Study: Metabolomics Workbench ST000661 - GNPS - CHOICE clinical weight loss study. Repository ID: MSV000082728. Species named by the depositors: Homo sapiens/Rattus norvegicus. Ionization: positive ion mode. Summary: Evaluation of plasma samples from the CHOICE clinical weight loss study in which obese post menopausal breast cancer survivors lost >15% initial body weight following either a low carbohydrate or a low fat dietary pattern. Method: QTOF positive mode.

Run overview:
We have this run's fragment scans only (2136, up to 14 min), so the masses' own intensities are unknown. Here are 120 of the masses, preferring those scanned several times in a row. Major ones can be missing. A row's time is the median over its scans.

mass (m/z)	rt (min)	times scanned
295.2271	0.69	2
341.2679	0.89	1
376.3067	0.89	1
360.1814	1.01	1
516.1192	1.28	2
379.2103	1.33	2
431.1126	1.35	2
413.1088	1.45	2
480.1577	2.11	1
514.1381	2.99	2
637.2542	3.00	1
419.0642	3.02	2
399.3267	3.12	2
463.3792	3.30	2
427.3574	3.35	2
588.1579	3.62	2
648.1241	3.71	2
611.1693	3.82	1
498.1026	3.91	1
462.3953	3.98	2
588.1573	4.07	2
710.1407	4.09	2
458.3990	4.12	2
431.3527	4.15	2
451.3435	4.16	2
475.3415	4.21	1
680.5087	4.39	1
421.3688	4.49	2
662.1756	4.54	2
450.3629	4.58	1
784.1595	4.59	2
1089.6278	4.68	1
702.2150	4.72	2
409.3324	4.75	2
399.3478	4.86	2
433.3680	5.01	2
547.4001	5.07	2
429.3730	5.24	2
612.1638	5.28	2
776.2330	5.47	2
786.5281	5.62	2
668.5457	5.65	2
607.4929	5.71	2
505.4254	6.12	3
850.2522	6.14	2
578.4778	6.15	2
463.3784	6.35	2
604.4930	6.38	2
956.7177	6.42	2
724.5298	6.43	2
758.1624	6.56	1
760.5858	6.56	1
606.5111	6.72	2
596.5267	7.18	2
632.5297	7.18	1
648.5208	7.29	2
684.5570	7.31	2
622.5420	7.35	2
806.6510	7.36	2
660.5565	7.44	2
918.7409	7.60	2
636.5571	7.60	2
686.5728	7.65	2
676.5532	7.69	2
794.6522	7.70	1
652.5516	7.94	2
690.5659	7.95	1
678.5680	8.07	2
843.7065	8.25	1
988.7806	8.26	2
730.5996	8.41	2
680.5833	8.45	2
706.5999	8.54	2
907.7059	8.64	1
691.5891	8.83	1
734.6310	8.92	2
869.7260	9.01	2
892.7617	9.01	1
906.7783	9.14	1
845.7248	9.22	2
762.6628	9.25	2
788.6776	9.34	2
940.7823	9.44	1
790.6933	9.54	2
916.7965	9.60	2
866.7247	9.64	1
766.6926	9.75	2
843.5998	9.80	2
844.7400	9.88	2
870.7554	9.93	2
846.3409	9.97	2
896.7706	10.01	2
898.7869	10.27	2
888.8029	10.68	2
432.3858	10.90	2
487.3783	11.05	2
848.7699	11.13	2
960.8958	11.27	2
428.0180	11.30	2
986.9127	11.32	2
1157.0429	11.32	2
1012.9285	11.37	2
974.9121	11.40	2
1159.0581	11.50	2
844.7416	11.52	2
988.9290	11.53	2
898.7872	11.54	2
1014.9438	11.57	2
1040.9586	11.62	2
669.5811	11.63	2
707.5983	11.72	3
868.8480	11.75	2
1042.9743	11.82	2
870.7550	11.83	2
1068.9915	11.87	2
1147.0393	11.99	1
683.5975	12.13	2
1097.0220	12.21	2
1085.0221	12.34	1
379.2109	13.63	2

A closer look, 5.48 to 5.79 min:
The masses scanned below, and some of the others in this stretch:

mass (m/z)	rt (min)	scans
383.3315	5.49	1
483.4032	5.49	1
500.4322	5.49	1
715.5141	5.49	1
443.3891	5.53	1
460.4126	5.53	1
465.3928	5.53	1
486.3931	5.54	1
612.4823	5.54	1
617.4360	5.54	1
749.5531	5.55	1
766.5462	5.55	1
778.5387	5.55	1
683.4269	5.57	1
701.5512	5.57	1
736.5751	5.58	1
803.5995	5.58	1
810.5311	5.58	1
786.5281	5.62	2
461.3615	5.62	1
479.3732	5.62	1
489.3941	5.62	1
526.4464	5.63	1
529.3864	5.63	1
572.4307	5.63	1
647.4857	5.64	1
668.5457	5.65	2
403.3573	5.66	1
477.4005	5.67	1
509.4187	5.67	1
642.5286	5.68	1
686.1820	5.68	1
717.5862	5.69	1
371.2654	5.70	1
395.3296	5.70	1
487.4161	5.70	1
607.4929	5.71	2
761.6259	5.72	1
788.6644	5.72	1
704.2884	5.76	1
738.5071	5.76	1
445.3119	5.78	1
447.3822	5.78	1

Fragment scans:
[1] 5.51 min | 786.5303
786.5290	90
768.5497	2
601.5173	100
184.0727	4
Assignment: Fragments are those of a phosphatidylserine. Mass fits PS 36:3, C42H76NO10P, as [M+H]+.

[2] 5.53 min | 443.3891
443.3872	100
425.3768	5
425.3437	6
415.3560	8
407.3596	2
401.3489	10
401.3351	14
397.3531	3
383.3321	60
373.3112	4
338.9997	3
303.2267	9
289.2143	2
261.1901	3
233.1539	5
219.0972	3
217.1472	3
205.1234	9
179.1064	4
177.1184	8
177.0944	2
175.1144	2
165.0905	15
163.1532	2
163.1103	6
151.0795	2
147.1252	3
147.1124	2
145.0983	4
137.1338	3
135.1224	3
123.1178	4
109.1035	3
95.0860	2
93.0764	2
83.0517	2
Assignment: The ion is C30H51O2+. Confidence 0.96.

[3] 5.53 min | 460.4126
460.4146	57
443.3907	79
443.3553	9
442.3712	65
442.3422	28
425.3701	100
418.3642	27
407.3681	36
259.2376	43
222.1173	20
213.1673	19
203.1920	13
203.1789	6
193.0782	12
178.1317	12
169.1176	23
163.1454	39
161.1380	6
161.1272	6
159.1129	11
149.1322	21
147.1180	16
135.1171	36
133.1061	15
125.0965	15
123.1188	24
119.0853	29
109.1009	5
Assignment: Neutral losses: C3H6 to 418.3642. Tentative composition C30H54NO2+. Another ion of the same compound would help confirm this.

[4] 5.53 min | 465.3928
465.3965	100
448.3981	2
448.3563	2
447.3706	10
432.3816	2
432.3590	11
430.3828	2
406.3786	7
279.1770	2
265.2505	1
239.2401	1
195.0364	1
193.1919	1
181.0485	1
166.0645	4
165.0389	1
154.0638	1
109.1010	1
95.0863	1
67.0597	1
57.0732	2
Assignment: Fragments with one fitting formula: 109.1010 C8H13+, 95.0863 C7H11+. No confident formula. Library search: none.

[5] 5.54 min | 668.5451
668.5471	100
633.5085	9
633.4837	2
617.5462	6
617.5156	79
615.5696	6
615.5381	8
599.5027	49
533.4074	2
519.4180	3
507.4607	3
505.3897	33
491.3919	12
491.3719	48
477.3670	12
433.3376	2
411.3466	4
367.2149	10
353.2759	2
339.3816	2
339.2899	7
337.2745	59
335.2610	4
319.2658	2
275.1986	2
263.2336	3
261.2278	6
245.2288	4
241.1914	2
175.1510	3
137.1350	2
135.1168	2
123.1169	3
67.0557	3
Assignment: Neutral losses: H2O + NH3 to 633.5085. Assigned ions: 633.5085 C39H69O6+, 411.3466 C25H47O4+, 339.2899 C21H39O3+, 337.2745 C21H37O3+, 123.1169 C9H15+. Tentative composition C39H74NO7+.

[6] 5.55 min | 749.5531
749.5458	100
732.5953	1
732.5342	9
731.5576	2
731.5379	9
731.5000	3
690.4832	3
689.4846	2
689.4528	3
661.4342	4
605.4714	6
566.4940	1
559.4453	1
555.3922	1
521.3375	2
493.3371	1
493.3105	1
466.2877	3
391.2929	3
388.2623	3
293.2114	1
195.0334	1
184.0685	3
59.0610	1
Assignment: Neutral losses: C3H9N to 690.4832. Fragments with one fitting formula: 59.0610 C2H7N2+. No confident formula. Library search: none.

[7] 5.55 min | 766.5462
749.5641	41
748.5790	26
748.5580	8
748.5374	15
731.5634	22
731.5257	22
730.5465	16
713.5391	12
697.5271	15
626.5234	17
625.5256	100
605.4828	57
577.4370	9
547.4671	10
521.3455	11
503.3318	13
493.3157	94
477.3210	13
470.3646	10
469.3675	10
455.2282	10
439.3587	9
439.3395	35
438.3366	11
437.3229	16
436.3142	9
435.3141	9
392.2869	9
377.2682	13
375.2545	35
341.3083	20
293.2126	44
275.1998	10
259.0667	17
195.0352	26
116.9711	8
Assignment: Neutral losses: H2O to 748.5374, C2H8NO4P to 625.5256. No confident formula. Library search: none.

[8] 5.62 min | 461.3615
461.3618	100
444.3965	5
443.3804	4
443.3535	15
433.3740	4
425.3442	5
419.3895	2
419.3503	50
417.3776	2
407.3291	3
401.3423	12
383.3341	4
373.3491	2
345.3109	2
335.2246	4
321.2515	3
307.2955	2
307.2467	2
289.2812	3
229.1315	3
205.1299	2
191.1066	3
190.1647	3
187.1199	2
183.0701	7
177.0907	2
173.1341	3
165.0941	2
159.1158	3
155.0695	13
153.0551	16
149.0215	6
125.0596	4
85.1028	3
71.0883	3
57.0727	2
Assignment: Neutral losses: C2H2O to 419.3503, C2H4O2 to 401.3423. The ion is C29H49O4+. This scan alone may not settle the call. Confidence 0.91.

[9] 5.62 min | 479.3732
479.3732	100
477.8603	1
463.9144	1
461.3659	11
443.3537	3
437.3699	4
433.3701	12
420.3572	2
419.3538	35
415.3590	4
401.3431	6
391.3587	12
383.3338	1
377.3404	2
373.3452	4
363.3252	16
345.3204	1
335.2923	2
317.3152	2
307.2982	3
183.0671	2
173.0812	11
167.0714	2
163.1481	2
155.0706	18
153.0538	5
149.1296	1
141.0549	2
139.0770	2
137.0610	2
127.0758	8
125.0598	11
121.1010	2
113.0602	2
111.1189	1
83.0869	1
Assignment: Fragment formulas: 419.3538 C27H47O3+, 391.3587 C26H47O2+, 363.3252 C24H43O2+, 155.0706 C8H11O3+. The ion is C29H51O5+. Confidence 0.99.

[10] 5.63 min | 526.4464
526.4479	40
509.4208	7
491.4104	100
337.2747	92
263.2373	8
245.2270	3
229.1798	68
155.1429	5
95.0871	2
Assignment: Assigned ions: 491.4104 C31H55O4+, 337.2747 C21H37O3+, 263.2373 C18H31O+, 229.1798 C13H25O3+. [M+NH4]+ of DG 10:0_18:2, C31H56O5 (rule-based lipid annotation).

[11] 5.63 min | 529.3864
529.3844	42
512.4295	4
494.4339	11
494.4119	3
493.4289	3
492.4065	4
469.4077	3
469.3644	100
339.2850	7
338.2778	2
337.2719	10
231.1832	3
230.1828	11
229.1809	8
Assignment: Neutral losses: C2H4O2 to 469.3644. Tentative composition C31H54NaO5+. Confidence 0.70.

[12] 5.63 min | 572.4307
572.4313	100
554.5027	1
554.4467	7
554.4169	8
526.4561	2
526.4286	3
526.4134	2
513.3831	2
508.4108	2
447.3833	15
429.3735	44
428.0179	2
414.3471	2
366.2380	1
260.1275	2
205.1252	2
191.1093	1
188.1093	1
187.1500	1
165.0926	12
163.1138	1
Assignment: Tentative composition C33H59NNaO5+. Another ion of the same compound would help confirm this. Confidence 0.68.

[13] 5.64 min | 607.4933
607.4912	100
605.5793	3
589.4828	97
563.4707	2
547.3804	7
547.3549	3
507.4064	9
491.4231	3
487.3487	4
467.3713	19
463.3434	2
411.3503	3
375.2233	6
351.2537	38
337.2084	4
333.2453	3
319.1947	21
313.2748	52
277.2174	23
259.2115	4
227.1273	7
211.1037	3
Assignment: Fragments: 589.4828 C37H65O5+, 507.4064 C31H55O5+, 467.3713 C28H51O5+, 351.2537 C21H35O4+, 313.2748 C19H37O3+, 277.2174 C18H29O2+. Ion C37H67O6+, likely [M+H]+ of C37H66O6; structure open. Confidence 0.93. Likely class: Glycerolipids.

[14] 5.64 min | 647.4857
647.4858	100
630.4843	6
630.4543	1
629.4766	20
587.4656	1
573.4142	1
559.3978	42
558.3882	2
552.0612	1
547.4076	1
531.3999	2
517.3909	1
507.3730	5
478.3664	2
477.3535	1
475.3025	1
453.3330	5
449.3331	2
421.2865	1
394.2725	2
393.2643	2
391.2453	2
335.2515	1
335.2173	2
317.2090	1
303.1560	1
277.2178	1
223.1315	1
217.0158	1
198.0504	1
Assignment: Neutral losses: H2O to 629.4766. Tentative composition C37H68NaO7+. This scan alone may not settle the call. Confidence 0.70.

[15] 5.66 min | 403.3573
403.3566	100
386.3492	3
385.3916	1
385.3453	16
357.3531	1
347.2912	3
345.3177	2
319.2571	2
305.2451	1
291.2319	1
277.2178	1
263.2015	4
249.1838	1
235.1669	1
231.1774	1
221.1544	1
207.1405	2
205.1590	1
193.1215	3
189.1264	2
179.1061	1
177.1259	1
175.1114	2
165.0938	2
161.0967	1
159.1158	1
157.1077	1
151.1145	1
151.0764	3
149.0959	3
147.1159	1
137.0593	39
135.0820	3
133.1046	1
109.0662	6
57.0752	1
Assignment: The ion is C27H47O2+. Confidence 1.00.

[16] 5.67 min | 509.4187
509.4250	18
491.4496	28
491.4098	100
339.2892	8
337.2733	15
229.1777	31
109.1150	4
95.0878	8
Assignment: Elutes with scan 10, and the two masses fit one molecule, C31H56O5, as [M+NH4]+ there and [M+H]+ here. That would make the ion C31H57O5+.

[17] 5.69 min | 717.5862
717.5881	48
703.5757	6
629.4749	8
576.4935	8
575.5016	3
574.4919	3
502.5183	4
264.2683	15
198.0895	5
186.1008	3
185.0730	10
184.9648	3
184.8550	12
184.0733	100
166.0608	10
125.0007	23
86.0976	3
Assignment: Fragments: 703.5757 C39H80N2O6P+, 264.2683 C18H34N+, 184.0733 C5H15NO4P+, 125.0007 C2H6O4P+. Ion C40H82N2O6P+, likely [M+H]+ of C40H81N2O6P; structure open. Confidence 0.86.

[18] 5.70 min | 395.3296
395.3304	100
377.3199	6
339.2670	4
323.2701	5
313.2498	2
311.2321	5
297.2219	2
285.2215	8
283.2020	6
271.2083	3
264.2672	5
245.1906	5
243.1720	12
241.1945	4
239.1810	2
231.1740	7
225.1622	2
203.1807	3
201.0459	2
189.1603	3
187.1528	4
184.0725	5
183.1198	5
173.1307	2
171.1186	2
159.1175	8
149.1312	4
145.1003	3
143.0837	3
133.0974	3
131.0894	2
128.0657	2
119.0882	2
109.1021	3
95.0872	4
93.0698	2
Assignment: Neutral losses: H2O to 377.3199, C4H8 to 339.2670. Fragments with one fitting formula: 159.1175 C12H15+, 133.0974 C5H13N2O2+, 109.1021 C8H13+, 93.0698 C7H9+. Candidate ion formulas, none certain: C23H43N2O3+, score 0.12. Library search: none.

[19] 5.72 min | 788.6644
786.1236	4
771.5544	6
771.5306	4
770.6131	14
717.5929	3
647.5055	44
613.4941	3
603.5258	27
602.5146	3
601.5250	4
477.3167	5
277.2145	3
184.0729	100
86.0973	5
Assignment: Tentatively the lipid SM 39:2;O2 (C44H87N2O6P, [M+NH4]+). Confidence 0.66.

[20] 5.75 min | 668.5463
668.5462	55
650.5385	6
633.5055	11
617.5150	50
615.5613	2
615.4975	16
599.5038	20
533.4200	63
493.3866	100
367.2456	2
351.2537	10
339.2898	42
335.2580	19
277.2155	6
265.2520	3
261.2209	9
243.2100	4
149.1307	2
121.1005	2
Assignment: Fragment formulas: 615.4975 C39H67O5+, 493.3866 C30H53O5+, 351.2537 C21H35O4+, 339.2898 C21H39O3+, 335.2580 C21H35O3+, 261.2209 C18H29O+. Tentative composition C39H74NO7+.

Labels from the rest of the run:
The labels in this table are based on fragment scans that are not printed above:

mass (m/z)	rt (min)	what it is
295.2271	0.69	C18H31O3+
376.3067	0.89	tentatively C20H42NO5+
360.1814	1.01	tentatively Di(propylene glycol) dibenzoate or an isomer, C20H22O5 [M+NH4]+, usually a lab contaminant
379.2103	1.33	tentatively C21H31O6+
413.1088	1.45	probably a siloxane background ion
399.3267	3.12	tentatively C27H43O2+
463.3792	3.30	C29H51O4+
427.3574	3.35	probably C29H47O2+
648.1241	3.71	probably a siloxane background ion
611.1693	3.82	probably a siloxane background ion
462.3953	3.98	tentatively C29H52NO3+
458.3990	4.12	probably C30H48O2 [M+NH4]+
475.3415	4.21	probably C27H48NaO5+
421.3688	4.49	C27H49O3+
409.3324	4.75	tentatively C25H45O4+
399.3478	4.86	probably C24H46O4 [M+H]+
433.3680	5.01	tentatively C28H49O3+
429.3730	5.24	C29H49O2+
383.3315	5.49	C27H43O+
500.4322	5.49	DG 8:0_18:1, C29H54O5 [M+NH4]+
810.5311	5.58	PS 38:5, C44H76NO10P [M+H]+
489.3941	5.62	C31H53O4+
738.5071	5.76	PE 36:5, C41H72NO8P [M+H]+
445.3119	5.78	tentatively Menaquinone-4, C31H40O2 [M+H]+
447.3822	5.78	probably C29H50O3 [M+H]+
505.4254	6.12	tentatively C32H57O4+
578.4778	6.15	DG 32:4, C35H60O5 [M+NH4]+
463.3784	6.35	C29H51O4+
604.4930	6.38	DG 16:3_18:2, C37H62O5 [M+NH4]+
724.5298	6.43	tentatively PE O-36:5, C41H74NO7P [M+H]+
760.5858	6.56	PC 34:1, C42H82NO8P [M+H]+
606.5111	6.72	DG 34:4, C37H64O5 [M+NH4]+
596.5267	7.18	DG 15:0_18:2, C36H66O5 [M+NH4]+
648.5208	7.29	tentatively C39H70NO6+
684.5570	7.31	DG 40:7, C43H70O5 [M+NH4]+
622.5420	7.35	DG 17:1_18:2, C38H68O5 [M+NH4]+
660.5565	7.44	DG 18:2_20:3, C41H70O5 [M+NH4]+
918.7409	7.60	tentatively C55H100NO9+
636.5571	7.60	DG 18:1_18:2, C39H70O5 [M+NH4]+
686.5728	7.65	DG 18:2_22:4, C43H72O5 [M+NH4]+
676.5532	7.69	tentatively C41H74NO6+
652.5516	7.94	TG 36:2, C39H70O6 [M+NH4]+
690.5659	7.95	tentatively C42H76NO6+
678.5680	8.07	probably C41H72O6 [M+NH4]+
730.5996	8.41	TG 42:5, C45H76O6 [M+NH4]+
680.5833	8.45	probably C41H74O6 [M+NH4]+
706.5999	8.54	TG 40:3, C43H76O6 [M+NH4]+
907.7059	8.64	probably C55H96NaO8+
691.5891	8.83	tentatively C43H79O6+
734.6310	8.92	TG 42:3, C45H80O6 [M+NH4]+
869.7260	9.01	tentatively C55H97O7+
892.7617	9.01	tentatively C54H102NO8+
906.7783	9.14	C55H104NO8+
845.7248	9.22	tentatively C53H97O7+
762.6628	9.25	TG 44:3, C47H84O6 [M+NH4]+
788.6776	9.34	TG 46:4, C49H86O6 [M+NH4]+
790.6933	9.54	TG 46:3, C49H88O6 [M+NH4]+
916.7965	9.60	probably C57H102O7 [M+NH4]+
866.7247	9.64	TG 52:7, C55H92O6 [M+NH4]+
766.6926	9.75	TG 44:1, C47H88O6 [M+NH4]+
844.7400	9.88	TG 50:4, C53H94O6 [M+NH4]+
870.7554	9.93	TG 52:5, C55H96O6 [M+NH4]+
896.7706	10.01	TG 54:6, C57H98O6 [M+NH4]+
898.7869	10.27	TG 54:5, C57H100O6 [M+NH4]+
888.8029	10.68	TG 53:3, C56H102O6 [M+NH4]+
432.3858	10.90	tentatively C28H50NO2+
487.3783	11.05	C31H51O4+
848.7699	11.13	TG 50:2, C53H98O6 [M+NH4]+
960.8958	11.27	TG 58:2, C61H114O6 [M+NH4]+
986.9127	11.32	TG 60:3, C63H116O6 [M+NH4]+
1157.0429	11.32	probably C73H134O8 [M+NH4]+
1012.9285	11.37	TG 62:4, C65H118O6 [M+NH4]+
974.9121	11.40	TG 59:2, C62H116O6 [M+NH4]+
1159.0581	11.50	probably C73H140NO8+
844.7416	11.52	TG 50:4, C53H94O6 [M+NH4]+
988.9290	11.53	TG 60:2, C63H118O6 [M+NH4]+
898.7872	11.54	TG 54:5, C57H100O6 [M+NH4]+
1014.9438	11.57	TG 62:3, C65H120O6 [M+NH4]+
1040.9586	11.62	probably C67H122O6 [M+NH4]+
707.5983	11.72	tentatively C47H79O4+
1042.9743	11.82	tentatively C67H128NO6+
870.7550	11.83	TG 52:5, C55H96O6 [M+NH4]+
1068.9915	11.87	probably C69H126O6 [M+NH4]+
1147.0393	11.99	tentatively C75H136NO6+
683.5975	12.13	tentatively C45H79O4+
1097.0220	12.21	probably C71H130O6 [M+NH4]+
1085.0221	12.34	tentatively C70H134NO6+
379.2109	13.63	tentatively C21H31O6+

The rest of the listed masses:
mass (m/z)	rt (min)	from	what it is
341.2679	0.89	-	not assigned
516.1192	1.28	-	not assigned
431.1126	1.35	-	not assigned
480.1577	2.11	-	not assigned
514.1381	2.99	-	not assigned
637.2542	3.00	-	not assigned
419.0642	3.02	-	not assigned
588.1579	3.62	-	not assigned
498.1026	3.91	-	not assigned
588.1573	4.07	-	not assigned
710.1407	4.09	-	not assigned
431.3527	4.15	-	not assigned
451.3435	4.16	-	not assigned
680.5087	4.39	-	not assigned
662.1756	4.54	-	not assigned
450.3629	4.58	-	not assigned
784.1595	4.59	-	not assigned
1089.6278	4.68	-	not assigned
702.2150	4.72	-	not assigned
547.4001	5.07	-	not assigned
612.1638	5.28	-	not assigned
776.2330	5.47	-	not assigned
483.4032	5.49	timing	probably [M+H]+ of the molecule that gives 500.4322 (DG 8:0_18:1)
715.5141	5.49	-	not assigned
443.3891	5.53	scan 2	C30H51O2+
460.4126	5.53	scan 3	tentatively C30H54NO2+
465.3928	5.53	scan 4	not assigned
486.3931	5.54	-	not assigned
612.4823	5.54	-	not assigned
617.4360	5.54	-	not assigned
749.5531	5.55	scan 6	not assigned
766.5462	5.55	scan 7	not assigned
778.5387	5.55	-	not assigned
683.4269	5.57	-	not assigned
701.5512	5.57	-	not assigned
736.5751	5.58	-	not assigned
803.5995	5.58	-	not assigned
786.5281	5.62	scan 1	PS 36:3, C42H76NO10P [M+H]+
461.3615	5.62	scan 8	probably C29H49O4+
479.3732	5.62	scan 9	C29H51O5+
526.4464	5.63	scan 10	DG 10:0_18:2, C31H56O5 [M+NH4]+
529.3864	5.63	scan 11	tentatively C31H54NaO5+
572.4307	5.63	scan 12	tentatively C33H59NNaO5+
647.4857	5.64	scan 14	tentatively C37H68NaO7+
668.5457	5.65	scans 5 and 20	tentatively C39H74NO7+
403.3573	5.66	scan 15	C27H47O2+
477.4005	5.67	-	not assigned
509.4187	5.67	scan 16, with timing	probably [M+H]+ of the molecule that gives 526.4464 (DG 10:0_18:2)
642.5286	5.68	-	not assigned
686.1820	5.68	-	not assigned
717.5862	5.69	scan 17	probably C40H81N2O6P [M+H]+
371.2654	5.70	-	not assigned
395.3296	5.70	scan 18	not assigned
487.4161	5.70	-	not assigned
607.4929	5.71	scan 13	probably C37H66O6 [M+H]+
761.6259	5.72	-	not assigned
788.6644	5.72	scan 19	tentatively SM 39:2;O2, C44H87N2O6P [M+NH4]+
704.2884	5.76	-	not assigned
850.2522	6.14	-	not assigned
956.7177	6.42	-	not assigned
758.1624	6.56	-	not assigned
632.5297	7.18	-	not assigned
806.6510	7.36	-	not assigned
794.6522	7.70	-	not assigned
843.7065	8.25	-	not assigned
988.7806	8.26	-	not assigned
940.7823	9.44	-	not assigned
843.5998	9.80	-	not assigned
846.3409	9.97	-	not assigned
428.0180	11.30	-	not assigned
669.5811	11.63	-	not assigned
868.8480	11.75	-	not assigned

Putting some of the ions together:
- At 5.49 min, 2 masses probably come from one molecule, DG 8:0_18:1 (C29H54O5): 500.4322 [M+NH4]+ and 483.4032 [M+H]+.
- At 5.63 min, 2 masses probably come from one molecule, DG 10:0_18:2 (C31H56O5): 526.4464 [M+NH4]+ and 509.4187 [M+H]+.